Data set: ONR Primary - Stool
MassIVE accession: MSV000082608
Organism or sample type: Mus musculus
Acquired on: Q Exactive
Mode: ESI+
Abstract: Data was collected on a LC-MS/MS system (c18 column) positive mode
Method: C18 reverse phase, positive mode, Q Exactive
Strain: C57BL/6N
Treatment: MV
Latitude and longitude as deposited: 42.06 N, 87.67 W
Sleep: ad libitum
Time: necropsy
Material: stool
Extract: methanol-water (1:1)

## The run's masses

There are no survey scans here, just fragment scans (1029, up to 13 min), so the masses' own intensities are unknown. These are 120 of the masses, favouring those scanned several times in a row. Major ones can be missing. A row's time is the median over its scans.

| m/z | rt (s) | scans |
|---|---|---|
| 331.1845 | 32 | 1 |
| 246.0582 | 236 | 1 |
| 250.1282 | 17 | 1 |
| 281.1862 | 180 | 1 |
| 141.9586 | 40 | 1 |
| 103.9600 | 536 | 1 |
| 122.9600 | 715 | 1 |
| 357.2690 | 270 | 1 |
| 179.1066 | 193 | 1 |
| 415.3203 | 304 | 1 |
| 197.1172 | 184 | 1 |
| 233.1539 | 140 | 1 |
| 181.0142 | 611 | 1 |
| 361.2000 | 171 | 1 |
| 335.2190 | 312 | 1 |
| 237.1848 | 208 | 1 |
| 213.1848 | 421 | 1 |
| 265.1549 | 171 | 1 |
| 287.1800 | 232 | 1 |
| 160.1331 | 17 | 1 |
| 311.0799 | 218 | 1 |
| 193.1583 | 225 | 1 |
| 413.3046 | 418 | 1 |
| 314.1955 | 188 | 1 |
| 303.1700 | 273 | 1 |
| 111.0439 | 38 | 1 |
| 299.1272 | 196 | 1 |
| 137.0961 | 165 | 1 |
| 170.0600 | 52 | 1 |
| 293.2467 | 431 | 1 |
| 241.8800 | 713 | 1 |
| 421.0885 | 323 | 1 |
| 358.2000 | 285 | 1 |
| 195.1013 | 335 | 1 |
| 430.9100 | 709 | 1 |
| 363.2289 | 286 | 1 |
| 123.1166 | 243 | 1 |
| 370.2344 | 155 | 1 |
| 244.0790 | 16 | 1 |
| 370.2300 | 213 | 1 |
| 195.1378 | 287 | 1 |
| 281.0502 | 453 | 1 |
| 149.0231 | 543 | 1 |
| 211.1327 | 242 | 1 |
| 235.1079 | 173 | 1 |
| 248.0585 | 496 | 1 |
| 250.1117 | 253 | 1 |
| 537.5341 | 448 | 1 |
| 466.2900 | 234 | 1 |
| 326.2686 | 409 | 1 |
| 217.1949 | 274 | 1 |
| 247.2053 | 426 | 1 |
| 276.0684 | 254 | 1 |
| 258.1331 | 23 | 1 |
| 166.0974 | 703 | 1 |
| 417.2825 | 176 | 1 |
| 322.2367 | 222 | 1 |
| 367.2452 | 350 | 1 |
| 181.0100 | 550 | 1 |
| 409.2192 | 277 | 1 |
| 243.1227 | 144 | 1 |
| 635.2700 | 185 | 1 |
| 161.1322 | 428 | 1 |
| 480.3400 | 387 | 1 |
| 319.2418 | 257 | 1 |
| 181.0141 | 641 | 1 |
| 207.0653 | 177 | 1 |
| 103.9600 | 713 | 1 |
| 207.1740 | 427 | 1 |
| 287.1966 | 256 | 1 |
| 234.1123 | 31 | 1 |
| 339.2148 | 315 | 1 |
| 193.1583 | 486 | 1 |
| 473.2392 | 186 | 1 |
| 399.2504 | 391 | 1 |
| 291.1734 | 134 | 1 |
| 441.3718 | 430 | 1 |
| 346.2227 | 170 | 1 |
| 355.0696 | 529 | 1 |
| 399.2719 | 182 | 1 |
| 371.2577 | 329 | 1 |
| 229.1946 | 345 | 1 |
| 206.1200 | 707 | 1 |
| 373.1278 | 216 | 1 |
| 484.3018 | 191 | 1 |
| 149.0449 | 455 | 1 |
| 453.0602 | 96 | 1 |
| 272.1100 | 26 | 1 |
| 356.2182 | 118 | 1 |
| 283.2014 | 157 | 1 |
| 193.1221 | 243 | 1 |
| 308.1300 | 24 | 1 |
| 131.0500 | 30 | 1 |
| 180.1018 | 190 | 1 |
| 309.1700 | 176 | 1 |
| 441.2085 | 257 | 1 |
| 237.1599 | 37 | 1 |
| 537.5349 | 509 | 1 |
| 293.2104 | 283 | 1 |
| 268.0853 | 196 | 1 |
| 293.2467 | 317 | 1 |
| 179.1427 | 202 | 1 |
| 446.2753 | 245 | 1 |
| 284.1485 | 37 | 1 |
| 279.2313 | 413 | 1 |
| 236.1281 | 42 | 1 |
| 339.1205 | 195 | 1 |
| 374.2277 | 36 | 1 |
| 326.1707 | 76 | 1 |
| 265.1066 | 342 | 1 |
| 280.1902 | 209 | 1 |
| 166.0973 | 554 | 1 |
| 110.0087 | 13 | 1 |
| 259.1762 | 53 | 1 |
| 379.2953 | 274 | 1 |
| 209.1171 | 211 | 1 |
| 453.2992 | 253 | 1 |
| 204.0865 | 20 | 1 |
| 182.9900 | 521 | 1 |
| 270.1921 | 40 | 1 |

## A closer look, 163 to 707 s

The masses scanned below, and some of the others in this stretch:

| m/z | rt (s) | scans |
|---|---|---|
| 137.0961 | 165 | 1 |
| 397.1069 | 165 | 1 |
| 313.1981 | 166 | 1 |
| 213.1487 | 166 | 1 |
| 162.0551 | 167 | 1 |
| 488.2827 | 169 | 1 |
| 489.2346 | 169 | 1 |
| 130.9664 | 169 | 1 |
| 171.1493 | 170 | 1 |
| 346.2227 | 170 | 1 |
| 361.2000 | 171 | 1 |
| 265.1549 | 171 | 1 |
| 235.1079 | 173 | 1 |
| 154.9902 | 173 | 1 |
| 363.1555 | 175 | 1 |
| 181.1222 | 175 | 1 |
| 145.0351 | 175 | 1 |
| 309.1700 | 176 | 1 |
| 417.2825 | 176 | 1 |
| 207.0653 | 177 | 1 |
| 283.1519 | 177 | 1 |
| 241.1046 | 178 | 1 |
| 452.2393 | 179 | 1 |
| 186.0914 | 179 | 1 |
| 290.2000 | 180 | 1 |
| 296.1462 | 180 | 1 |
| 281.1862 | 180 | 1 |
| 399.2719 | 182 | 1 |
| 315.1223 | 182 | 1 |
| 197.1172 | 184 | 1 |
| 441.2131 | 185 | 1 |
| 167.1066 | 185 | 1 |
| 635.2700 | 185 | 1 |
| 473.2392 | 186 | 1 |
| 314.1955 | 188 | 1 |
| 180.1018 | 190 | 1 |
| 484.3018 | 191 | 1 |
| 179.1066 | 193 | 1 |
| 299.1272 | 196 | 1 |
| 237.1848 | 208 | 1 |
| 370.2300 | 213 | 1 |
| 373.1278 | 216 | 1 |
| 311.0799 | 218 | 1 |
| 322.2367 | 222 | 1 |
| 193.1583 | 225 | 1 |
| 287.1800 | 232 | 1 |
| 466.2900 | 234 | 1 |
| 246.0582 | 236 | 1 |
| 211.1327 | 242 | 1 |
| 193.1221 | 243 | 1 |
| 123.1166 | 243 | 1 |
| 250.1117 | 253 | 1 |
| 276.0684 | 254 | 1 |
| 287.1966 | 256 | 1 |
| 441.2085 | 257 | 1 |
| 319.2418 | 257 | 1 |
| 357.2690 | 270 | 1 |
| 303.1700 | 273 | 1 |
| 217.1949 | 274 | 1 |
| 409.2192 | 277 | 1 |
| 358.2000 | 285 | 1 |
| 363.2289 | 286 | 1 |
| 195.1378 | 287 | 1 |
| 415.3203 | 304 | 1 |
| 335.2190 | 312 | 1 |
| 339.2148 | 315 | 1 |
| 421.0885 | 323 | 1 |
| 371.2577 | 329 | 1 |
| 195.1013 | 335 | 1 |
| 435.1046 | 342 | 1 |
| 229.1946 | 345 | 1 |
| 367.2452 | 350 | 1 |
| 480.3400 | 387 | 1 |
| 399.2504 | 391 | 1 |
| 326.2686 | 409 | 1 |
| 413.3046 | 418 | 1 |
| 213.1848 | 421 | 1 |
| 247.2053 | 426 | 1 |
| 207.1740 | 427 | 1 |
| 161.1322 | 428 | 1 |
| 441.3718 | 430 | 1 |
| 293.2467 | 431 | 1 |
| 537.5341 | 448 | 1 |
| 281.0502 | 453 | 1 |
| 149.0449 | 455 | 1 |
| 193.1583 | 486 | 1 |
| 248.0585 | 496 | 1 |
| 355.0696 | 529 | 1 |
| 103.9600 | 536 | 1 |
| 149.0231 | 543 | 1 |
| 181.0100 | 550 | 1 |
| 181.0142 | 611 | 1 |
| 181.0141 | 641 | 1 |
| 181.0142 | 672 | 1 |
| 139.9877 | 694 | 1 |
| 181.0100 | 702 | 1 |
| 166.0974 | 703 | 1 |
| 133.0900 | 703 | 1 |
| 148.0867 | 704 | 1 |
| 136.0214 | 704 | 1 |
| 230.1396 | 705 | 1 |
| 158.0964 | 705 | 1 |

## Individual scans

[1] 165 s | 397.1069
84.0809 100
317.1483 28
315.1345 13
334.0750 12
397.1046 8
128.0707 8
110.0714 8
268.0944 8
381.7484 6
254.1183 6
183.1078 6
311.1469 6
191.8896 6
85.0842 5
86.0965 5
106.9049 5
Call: By mass alone: 128.0707 C6H10NO2+, 110.0714 C5H8N3+, 86.0965 C5H12N+, 84.0809 C5H10N+. Ranked ion formulas (unconfirmed): C18H17N6O3S+, score 0.14; C17H21N2O7S+, score 0.14. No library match.

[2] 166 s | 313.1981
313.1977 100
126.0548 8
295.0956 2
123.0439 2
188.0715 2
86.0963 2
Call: By mass alone: 86.0963 C5H12N+. No confident formula. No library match.

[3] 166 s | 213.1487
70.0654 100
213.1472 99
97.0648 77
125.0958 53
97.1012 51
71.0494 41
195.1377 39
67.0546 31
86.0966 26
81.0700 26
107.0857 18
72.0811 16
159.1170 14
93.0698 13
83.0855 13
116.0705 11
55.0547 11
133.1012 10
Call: Mass differences fit H2O to 195.1377, 3 H2O to 159.1170. By mass alone: 125.0958 C8H13O+, 107.0857 C8H11+, 97.1012 C7H13+, 97.0648 C6H9O+, 93.0698 C7H9+, 83.0855 C6H11+, 81.0700 C6H9+, 71.0494 C4H7O+, 67.0546 C5H7+, 55.0547 C4H7+. No confident formula. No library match.

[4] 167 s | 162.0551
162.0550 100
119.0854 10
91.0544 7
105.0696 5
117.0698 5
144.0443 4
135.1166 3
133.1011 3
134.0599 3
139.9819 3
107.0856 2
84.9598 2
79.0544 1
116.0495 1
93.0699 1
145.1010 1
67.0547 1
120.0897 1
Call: Ion C9H8NO2+, likely [M+H]+ of C9H7NO2; structure open.

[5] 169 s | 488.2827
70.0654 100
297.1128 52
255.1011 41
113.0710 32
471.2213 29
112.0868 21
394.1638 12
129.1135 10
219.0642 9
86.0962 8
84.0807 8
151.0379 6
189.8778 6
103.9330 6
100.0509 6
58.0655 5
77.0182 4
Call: By mass alone: 129.1135 C5H13N4+, 113.0710 C5H9N2O+, 112.0868 C5H10N3+, 86.0962 C5H12N+, 84.0807 C5H10N+, 70.0654 C4H8N+. No confident formula. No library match.

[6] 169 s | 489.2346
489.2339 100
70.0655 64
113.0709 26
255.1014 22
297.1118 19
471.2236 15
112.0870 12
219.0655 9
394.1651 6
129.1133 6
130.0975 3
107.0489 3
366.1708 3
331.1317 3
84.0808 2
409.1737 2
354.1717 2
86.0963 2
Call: Mass differences fit H2O to 471.2236. By mass alone: 130.0975 C5H12N3O+, 129.1133 C5H13N4+, 113.0709 C5H9N2O+, 112.0870 C5H10N3+, 70.0655 C4H8N+. Ranked ion formulas (unconfirmed): C25H29N8O3+, score 0.14; C24H33N4O7+, score 0.08. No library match.

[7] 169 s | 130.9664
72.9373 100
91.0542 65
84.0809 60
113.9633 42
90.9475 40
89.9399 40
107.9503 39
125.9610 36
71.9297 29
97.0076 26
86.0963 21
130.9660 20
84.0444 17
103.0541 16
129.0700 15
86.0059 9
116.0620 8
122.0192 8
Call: Likely inorganic or metal-containing ion. Confidence 0.80.

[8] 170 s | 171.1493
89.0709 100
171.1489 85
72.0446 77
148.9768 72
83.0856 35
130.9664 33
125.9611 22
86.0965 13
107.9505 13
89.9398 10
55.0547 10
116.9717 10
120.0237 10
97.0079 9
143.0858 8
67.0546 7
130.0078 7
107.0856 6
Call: Tentatively 3-Cyclohexyl-1,1-dimethylurea, CN(C)C(=O)NC1CCCCC1 or a related isomer (C9H18N2O, [M+H]+). Confidence 0.56.
Structure candidates for C9H18N2O [M+H]+, most likely first:
- 3-Cyclohexyl-1,1-dimethylurea, CN(C)C(=O)NC1CCCCC1 0.47
- none of these 0.53
Annotated peaks:
- 55.0547 C4H7+ loss of C5H12N2O
- 67.0546 C5H7+ loss of C4H12N2O
- 72.0446 C3H6NO+ loss of C6H13N
- 83.0856 C6H11+ loss of C3H8N2O
- 86.0965 C5H12N+ loss of C4H7NO
- 89.0709 C3H9N2O+ loss of C6H10
- 107.0856 C8H11+
- 171.1489 C9H19N2O+ precursor

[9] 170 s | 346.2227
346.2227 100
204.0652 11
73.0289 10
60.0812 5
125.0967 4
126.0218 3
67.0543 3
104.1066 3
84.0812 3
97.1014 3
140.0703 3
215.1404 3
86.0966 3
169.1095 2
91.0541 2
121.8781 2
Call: Ion formula probably C17H32NO6+. A better scan would help confirm this. Confidence 0.70.
Annotated peaks:
- 60.0812 C3H10N+
- 67.0543 C5H7+
- 73.0289 C3H5O2+
- 84.0812 C5H10N+
- 86.0966 C5H12N+
- 91.0541 C7H7+
- 97.1014 C7H13+
- 104.1066 C5H14NO+
- 125.0967 C8H13O+
- 140.0703 C7H10NO2+
- 346.2227 C17H32NO6+ precursor

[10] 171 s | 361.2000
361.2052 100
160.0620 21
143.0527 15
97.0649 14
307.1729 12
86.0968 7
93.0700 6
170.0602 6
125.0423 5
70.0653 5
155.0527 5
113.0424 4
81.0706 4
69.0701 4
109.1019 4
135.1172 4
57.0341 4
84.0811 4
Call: By mass alone: 135.1172 C10H15+, 97.0649 C6H9O+, 93.0700 C7H9+, 86.0968 C5H12N+, 84.0811 C5H10N+, 70.0653 C4H8N+, 69.0701 C5H9+, 57.0341 C3H5O+. No confident formula. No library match.

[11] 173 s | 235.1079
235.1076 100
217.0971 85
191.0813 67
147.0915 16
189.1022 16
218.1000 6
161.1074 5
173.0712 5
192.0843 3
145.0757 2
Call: Tentatively 4-(2-hydroxyethyl)-6,7-dimethyl-1H-quinoxaline-2,3-dione, Cc1cc2[nH]c(=O)c(=O)n(CCO)c2cc1C (C12H14N2O3, [M+H]+). Confidence 0.56.
Structure candidates for C12H14N2O3 [M+H]+, most likely first:
- 4-(2-hydroxyethyl)-6,7-dimethyl-1H-quinoxaline-2,3-dione, Cc1cc2[nH]c(=O)c(=O)n(CCO)c2cc1C 0.56
- none of these 0.44
Annotated peaks:
- 147.0915 C9H11N2+ loss of C3H4O3
- 161.1074 C10H13N2+ loss of C2H2O3
- 173.0712 C10H9N2O+ loss of C2H6O2
- 189.1022 C11H13N2O+ loss of CH2O2
- 191.0813 C10H11N2O2+ loss of C2H4O
- 217.0971 C12H13N2O2+ loss of H2O
- 235.1076 C12H15N2O3+ precursor

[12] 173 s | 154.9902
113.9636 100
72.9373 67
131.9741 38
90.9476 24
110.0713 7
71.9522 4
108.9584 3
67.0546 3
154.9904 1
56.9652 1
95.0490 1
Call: Likely inorganic or metal-containing ion. Confidence 0.80.

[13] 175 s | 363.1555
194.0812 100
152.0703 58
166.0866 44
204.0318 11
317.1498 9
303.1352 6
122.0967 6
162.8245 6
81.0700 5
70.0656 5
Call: Ion formula probably C18H23N2O6+. Confidence 0.50.
Annotated peaks:
- 70.0656 C4H8N+
- 81.0700 C6H9+
- 122.0967 C8H12N+
- 152.0703 C8H10NO2+
- 166.0866 C9H12NO2+ loss of C9H11NO4
- 194.0812 C10H12NO3+ loss of C8H11NO3
- 317.1498 C17H21N2O4+ loss of CH2O2

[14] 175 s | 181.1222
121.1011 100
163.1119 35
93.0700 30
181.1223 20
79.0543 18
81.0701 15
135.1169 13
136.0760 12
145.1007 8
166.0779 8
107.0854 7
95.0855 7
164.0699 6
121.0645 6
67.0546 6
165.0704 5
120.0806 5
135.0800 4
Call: Ion C11H17O2+, likely [M+H]+ of C11H16O2; structure open. Confidence 0.86.
Annotated peaks:
- 67.0546 C5H7+ loss of C6H10O2
- 79.0543 C6H7+ loss of C5H10O2
- 81.0701 C6H9+ loss of C5H8O2
- 93.0700 C7H9+ loss of C4H8O2
- 95.0855 C7H11+ loss of C4H6O2
- 107.0854 C8H11+ loss of C3H6O2
- 121.0645 C8H9O+ loss of C3H8O
- 121.1011 C9H13+ loss of C2H4O2
- 135.0800 C9H11O+ loss of C2H6O
- 135.1169 C10H15+ loss of CH2O2
- 145.1007 C11H13+ loss of 2 H2O
- 163.1119 C11H15O+ loss of H2O
- 181.1223 C11H17O2+ precursor

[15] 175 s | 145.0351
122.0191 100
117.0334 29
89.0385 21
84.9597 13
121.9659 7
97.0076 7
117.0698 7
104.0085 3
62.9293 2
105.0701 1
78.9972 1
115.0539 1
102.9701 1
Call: No confident formula. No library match.

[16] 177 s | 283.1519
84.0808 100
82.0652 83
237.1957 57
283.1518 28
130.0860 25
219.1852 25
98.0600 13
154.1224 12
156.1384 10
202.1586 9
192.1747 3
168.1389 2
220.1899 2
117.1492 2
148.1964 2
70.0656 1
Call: By mass alone: 154.1224 C9H16NO+, 130.0860 C6H12NO2+, 98.0600 C5H8NO+, 84.0808 C5H10N+, 82.0652 C5H8N+. No confident formula. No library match.

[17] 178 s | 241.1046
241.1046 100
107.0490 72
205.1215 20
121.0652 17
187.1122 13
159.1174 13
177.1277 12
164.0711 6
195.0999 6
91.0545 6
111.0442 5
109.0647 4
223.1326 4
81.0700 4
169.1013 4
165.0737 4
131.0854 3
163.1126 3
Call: Ion formula probably C10H18NaO5+. This ion alone may not settle the call. Confidence 0.67.
Annotated peaks:
- 81.0700 C6H9+ loss of C4H9NaO5
- 91.0545 C7H7+
- 107.0490 C7H7O+
- 109.0647 C7H9O+
- 111.0442 C6H7O2+
- 121.0652 C8H9O+
- 131.0854 C10H11+
- 195.0999 C9H16NaO3+ loss of CH2O2
- 241.1046 C10H18NaO5+ precursor

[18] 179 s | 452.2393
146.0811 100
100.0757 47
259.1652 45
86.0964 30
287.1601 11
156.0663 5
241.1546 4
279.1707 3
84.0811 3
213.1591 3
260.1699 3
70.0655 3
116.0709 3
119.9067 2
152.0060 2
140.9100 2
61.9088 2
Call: Ion C22H34N3O7+, likely [M+H]+ of C22H33N3O7; structure open. Confidence 0.90. Likely class: Carboxylic acids and derivatives.
Annotated peaks:
- 86.0964 C5H12N+
- 100.0757 C5H10NO+
- 146.0811 C6H12NO3+
- 156.0663 C7H10NO3+
- 241.1546 C12H21N2O3+
- 259.1652 C12H23N2O4+ loss of C10H11NO3
- 287.1601 C13H23N2O5+ loss of C9H11NO2

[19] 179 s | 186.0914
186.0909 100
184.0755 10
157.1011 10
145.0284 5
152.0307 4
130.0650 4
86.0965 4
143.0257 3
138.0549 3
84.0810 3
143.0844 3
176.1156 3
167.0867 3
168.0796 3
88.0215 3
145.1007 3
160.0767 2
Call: By mass alone: 130.0650 C9H8N+. No confident formula. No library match.

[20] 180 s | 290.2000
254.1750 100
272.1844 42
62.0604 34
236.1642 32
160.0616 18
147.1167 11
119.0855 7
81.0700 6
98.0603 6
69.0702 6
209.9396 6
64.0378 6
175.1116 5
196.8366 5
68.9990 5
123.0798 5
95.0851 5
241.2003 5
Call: By mass alone: 98.0603 C5H8NO+, 95.0851 C7H11+, 81.0700 C6H9+, 69.0702 C5H9+, 62.0604 C2H8NO+. No confident formula. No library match.

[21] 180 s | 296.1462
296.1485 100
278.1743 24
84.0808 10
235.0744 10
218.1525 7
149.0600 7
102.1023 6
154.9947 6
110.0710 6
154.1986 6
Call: By mass alone: 110.0710 C5H8N3+, 102.1023 C4H12N3+, 84.0808 C5H10N+. No confident formula. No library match.

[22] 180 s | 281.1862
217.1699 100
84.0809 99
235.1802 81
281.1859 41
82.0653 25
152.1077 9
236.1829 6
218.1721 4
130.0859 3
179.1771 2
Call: Ion formula probably C15H25N2O3+. Confidence 0.62.
Annotated peaks:
- 82.0653 C5H8N+ loss of C10H17NO3
- 84.0809 C5H10N+ loss of C10H15NO3
- 152.1077 C9H14NO+ loss of C6H11NO2
- 217.1699 C14H21N2+ loss of CH2O2 + H2O
- 235.1802 C14H23N2O+ loss of CH2O2
- 281.1859 C15H25N2O3+ precursor

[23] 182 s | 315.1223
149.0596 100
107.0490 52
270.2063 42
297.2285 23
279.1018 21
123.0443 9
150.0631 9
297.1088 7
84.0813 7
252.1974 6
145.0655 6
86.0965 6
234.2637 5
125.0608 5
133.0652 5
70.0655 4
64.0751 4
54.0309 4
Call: Ion C18H19O5+, likely [M+H]+ of C18H18O5; structure open. A better scan would help confirm this. Confidence 0.90.
Structure candidates for C18H18O5 [M+H]+, most likely first:
- 4'-Hydroxyenterolactone, O=C1OCC(Cc2ccc(O)c(O)c2)C1Cc1cccc(O)c1 0.06
- 2'-Hydroxyenterolactone, O=C1OCC(Cc2cccc(O)c2O)C1Cc1cccc(O)c1 0.05
- 5-Hydroxyenterolactone, O=C1OCC(Cc2cccc(O)c2)C1Cc1cc(O)cc(O)c1 0.05
- 6'-Hydroxyenterolactone, O=C1OCC(Cc2cc(O)ccc2O)C1Cc1cccc(O)c1 0.03
- none of these 0.81
Annotated peaks:
- 107.0490 C7H7O+
- 123.0443 C7H7O2+ loss of C11H12O3
- 133.0652 C9H9O+ loss of C9H10O4
- 145.0655 C10H9O+ loss of C8H10O4
- 149.0596 C9H9O2+ loss of C9H10O3
- 279.1018 C18H15O3+ loss of 2 H2O

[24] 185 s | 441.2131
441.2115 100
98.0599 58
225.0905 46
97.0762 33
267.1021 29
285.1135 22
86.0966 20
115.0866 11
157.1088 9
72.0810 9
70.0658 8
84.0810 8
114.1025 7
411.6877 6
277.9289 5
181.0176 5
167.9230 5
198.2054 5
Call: Ion C23H29N4O5+, likely [M+H]+ of C23H28N4O5; structure open. Confidence 0.74.
Structure candidates for C23H28N4O5 [M+H]+, most likely first:
- N=C(N)NCCCCNC(=O)C1c2cc(CCC(=O)O)ccc2OC1c1ccc(O)cc1 (in silico) 0.13
- N=C(N)NCCCCNC(=O)C1C(c2ccc(O)cc2)C(C(=O)O)C1c1ccc(O)cc1 (in silico) 0.03
- none of these 0.84
Annotated peaks:
- 70.0658 C4H8N+
- 72.0810 C4H10N+
- 84.0810 C5H10N+
- 86.0966 C5H12N+
- 97.0762 C5H9N2+
- 98.0599 C5H8NO+
- 114.1025 C5H12N3+
- 115.0866 C5H11N2O+
- 157.1088 C6H13N4O+
- 225.0905 C15H13O2+
- 267.1021 C17H15O3+ loss of C6H14N4O2
- 285.1135 C20H15NO+•
- 441.2115 C23H29N4O5+ precursor

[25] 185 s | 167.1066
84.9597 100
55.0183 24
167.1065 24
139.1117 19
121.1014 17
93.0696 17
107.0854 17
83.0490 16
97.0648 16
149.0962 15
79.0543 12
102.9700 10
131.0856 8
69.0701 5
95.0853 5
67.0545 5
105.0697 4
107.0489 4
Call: Ion formula C10H15O2+; adduct and structure open. Confidence 0.99.
Annotated peaks:
- 55.0183 C3H3O+ loss of C7H12O
- 67.0545 C5H7+ loss of C5H8O2
- 69.0701 C5H9+ loss of C5H6O2
- 79.0543 C6H7+ loss of C4H8O2
- 83.0490 C5H7O+ loss of C5H8O
- 93.0696 C7H9+ loss of C3H6O2
- 95.0853 C7H11+ loss of C3H4O2
- 97.0648 C6H9O+ loss of C4H6O
- 105.0697 C8H9+ loss of C2H6O2
- 107.0854 C8H11+ loss of C2H4O2
- 121.1014 C9H13+ loss of CH2O2
- 131.0856 C10H11+ loss of 2 H2O
- 139.1117 C9H15O+ loss of CO
- 149.0962 C10H13O+ loss of H2O
- 167.1065 C10H15O2+ precursor

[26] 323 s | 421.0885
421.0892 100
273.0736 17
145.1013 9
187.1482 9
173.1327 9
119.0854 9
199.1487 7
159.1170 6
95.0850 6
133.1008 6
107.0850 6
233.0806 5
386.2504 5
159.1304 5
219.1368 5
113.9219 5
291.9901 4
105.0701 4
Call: Ion formula probably C21H18NaO8+.

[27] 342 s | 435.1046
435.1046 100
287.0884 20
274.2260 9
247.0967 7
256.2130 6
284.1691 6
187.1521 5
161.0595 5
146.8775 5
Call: Ion formula probably C22H20NaO8+. Confidence 0.85.
Annotated peaks:
- 161.0595 C10H9O2+
- 247.0967 C14H15O4+ loss of C8H5NaO4
- 287.0884 C14H16NaO5+ loss of C8H4O3
- 435.1046 C22H20NaO8+ precursor

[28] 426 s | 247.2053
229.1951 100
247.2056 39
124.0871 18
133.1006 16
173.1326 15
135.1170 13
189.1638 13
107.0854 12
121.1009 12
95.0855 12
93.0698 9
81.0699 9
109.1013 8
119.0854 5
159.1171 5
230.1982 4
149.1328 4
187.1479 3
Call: Ion formula C17H27O+; adduct and structure open. Confidence 1.00.
Annotated peaks:
- 81.0699 C6H9+ loss of C11H18O
- 93.0698 C7H9+ loss of C10H18O
- 95.0855 C7H11+ loss of C10H16O
- 107.0854 C8H11+ loss of C9H16O
- 109.1013 C8H13+ loss of C9H14O
- 119.0854 C9H11+ loss of C8H16O
- 121.1009 C9H13+ loss of C8H14O
- 133.1006 C10H13+ loss of C7H14O
- 135.1170 C10H15+ loss of C7H12O
- 149.1328 C11H17+ loss of C6H10O
- 159.1171 C12H15+ loss of C5H12O
- 173.1326 C13H17+ loss of C4H10O
- 189.1638 C14H21+ loss of C3H6O
- 229.1951 C17H25+ loss of H2O
- 247.2056 C17H27O+ precursor

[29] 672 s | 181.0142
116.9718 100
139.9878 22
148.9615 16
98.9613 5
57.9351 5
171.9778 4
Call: Likely inorganic or metal-containing ion. Confidence 0.80.

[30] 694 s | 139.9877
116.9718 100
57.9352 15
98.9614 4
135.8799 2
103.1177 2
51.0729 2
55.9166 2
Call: Likely inorganic or metal-containing ion. Confidence 0.80.

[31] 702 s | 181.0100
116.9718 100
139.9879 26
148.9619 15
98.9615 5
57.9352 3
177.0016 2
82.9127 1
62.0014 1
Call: Likely inorganic or metal-containing ion. Confidence 0.80.

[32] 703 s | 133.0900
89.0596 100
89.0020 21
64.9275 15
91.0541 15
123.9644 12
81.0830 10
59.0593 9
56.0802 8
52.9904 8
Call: By mass alone: 91.0541 C7H7+. No confident formula. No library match.

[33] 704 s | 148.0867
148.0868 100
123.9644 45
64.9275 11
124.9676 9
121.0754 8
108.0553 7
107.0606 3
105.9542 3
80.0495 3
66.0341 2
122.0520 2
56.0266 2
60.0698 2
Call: Ion formula probably C8H10N3+. May be an in-source fragment.

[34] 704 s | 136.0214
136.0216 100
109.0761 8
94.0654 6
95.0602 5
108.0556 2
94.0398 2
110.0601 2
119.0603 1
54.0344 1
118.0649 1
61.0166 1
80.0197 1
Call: No confident formula. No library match.

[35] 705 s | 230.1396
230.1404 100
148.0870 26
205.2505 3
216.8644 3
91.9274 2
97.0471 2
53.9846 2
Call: Ion formula probably C12H16N5+. Confidence 0.66.
Annotated peaks:
- 148.0870 C8H10N3+ loss of C4H6N2
- 230.1404 C12H16N5+ precursor

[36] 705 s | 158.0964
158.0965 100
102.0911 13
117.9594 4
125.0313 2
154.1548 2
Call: Likely inorganic or metal-containing ion. A better scan would help confirm this. Confidence 0.78.

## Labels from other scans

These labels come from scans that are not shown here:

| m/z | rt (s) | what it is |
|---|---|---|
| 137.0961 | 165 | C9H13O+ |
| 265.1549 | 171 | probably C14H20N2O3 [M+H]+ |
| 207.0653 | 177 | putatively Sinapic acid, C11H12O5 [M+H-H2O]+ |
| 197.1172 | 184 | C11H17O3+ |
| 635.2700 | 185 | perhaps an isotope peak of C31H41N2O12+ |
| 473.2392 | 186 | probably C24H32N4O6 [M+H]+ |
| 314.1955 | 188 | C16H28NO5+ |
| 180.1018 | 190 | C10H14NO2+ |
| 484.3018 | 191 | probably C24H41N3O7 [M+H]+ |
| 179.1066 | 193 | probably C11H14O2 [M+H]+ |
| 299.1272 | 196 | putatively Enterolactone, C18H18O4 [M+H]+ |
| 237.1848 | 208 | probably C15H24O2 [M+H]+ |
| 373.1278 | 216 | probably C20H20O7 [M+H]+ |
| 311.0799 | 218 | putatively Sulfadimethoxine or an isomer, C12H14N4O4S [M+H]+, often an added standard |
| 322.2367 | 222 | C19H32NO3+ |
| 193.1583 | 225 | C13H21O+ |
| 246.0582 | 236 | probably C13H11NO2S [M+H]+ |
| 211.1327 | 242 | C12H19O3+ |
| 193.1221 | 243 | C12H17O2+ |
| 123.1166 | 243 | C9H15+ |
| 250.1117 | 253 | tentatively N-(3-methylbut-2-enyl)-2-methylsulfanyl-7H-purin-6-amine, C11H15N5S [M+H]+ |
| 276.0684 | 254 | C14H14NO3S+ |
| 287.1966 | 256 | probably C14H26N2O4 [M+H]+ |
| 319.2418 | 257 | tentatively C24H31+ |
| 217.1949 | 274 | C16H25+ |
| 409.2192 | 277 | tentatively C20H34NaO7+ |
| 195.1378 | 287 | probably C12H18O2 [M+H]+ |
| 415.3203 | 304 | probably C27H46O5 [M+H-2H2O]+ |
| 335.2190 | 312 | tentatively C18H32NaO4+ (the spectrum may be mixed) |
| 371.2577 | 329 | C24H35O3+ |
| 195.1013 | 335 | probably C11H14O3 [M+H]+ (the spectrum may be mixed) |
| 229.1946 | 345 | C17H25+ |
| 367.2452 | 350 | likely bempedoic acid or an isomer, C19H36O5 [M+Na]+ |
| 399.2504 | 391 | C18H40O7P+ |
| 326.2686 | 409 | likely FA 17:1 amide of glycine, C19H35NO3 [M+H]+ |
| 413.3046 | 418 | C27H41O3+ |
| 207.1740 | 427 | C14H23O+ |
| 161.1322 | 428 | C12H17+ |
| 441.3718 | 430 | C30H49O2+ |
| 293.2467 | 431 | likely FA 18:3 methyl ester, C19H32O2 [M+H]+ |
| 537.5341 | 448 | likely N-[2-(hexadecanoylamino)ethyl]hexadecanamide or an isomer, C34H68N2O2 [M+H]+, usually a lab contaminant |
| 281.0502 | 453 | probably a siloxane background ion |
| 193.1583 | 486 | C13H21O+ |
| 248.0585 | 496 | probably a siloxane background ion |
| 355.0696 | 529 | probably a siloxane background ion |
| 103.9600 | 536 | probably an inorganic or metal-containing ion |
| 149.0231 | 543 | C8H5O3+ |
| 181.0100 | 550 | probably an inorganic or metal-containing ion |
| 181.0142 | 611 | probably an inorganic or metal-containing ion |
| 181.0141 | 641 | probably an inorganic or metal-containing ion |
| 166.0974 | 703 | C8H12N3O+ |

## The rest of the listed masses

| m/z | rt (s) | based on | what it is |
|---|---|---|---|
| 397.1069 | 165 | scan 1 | no label |
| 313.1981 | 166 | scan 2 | no label |
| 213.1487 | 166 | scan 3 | no label |
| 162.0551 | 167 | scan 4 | probably C9H7NO2 [M+H]+ |
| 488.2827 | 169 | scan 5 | no label |
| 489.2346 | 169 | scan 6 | no label |
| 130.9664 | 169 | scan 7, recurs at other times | probably an inorganic or metal-containing ion (perhaps background, or a peak's tail) |
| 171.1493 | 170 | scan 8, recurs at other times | tentatively 3-Cyclohexyl-1,1-dimethylurea or an isomer, C9H18N2O [M+H]+ (perhaps background, or a peak's tail) |
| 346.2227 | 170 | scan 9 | tentatively C17H32NO6+ |
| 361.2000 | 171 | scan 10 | no label |
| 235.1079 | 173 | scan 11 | tentatively 4-(2-hydroxyethyl)-6,7-dimethyl-1H-quinoxaline-2,3-dione, C12H14N2O3 [M+H]+ |
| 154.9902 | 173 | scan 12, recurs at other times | probably an inorganic or metal-containing ion (perhaps background, or a peak's tail) |
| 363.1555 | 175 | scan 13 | tentatively C18H23N2O6+ |
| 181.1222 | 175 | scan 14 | probably C11H16O2 [M+H]+ |
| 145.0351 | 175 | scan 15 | no label |
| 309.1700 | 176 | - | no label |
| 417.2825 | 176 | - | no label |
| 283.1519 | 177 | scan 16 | no label |
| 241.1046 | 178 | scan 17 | tentatively C10H18NaO5+ |
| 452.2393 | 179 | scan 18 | probably C22H33N3O7 [M+H]+ |
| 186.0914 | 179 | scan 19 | no label |
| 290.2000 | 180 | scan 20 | no label |
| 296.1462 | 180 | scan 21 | no label |
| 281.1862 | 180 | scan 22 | tentatively C15H25N2O3+ |
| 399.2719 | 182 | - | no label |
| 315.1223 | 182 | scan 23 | probably C18H18O5 [M+H]+ |
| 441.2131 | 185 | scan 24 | probably C23H28N4O5 [M+H]+ |
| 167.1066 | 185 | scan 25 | C10H15O2+ |
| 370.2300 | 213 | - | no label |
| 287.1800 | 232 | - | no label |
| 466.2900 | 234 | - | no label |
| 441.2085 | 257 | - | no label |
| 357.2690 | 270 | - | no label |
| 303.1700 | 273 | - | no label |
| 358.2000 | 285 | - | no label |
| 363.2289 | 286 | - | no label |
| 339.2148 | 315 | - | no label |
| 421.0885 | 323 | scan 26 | tentatively C21H18NaO8+ |
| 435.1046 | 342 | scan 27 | tentatively C22H20NaO8+ |
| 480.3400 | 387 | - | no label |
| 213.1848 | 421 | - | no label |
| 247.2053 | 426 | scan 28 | C17H27O+ |
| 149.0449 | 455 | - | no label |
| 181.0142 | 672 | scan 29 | probably an inorganic or metal-containing ion |
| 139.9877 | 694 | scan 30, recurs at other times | probably an inorganic or metal-containing ion (perhaps background, or a peak's tail) |
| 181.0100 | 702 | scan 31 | probably an inorganic or metal-containing ion |
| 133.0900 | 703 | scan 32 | no label |
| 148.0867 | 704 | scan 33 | tentatively C8H10N3+ |
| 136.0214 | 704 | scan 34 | no label |
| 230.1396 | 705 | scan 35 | tentatively C12H16N5+ |
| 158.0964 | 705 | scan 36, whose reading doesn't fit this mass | no label |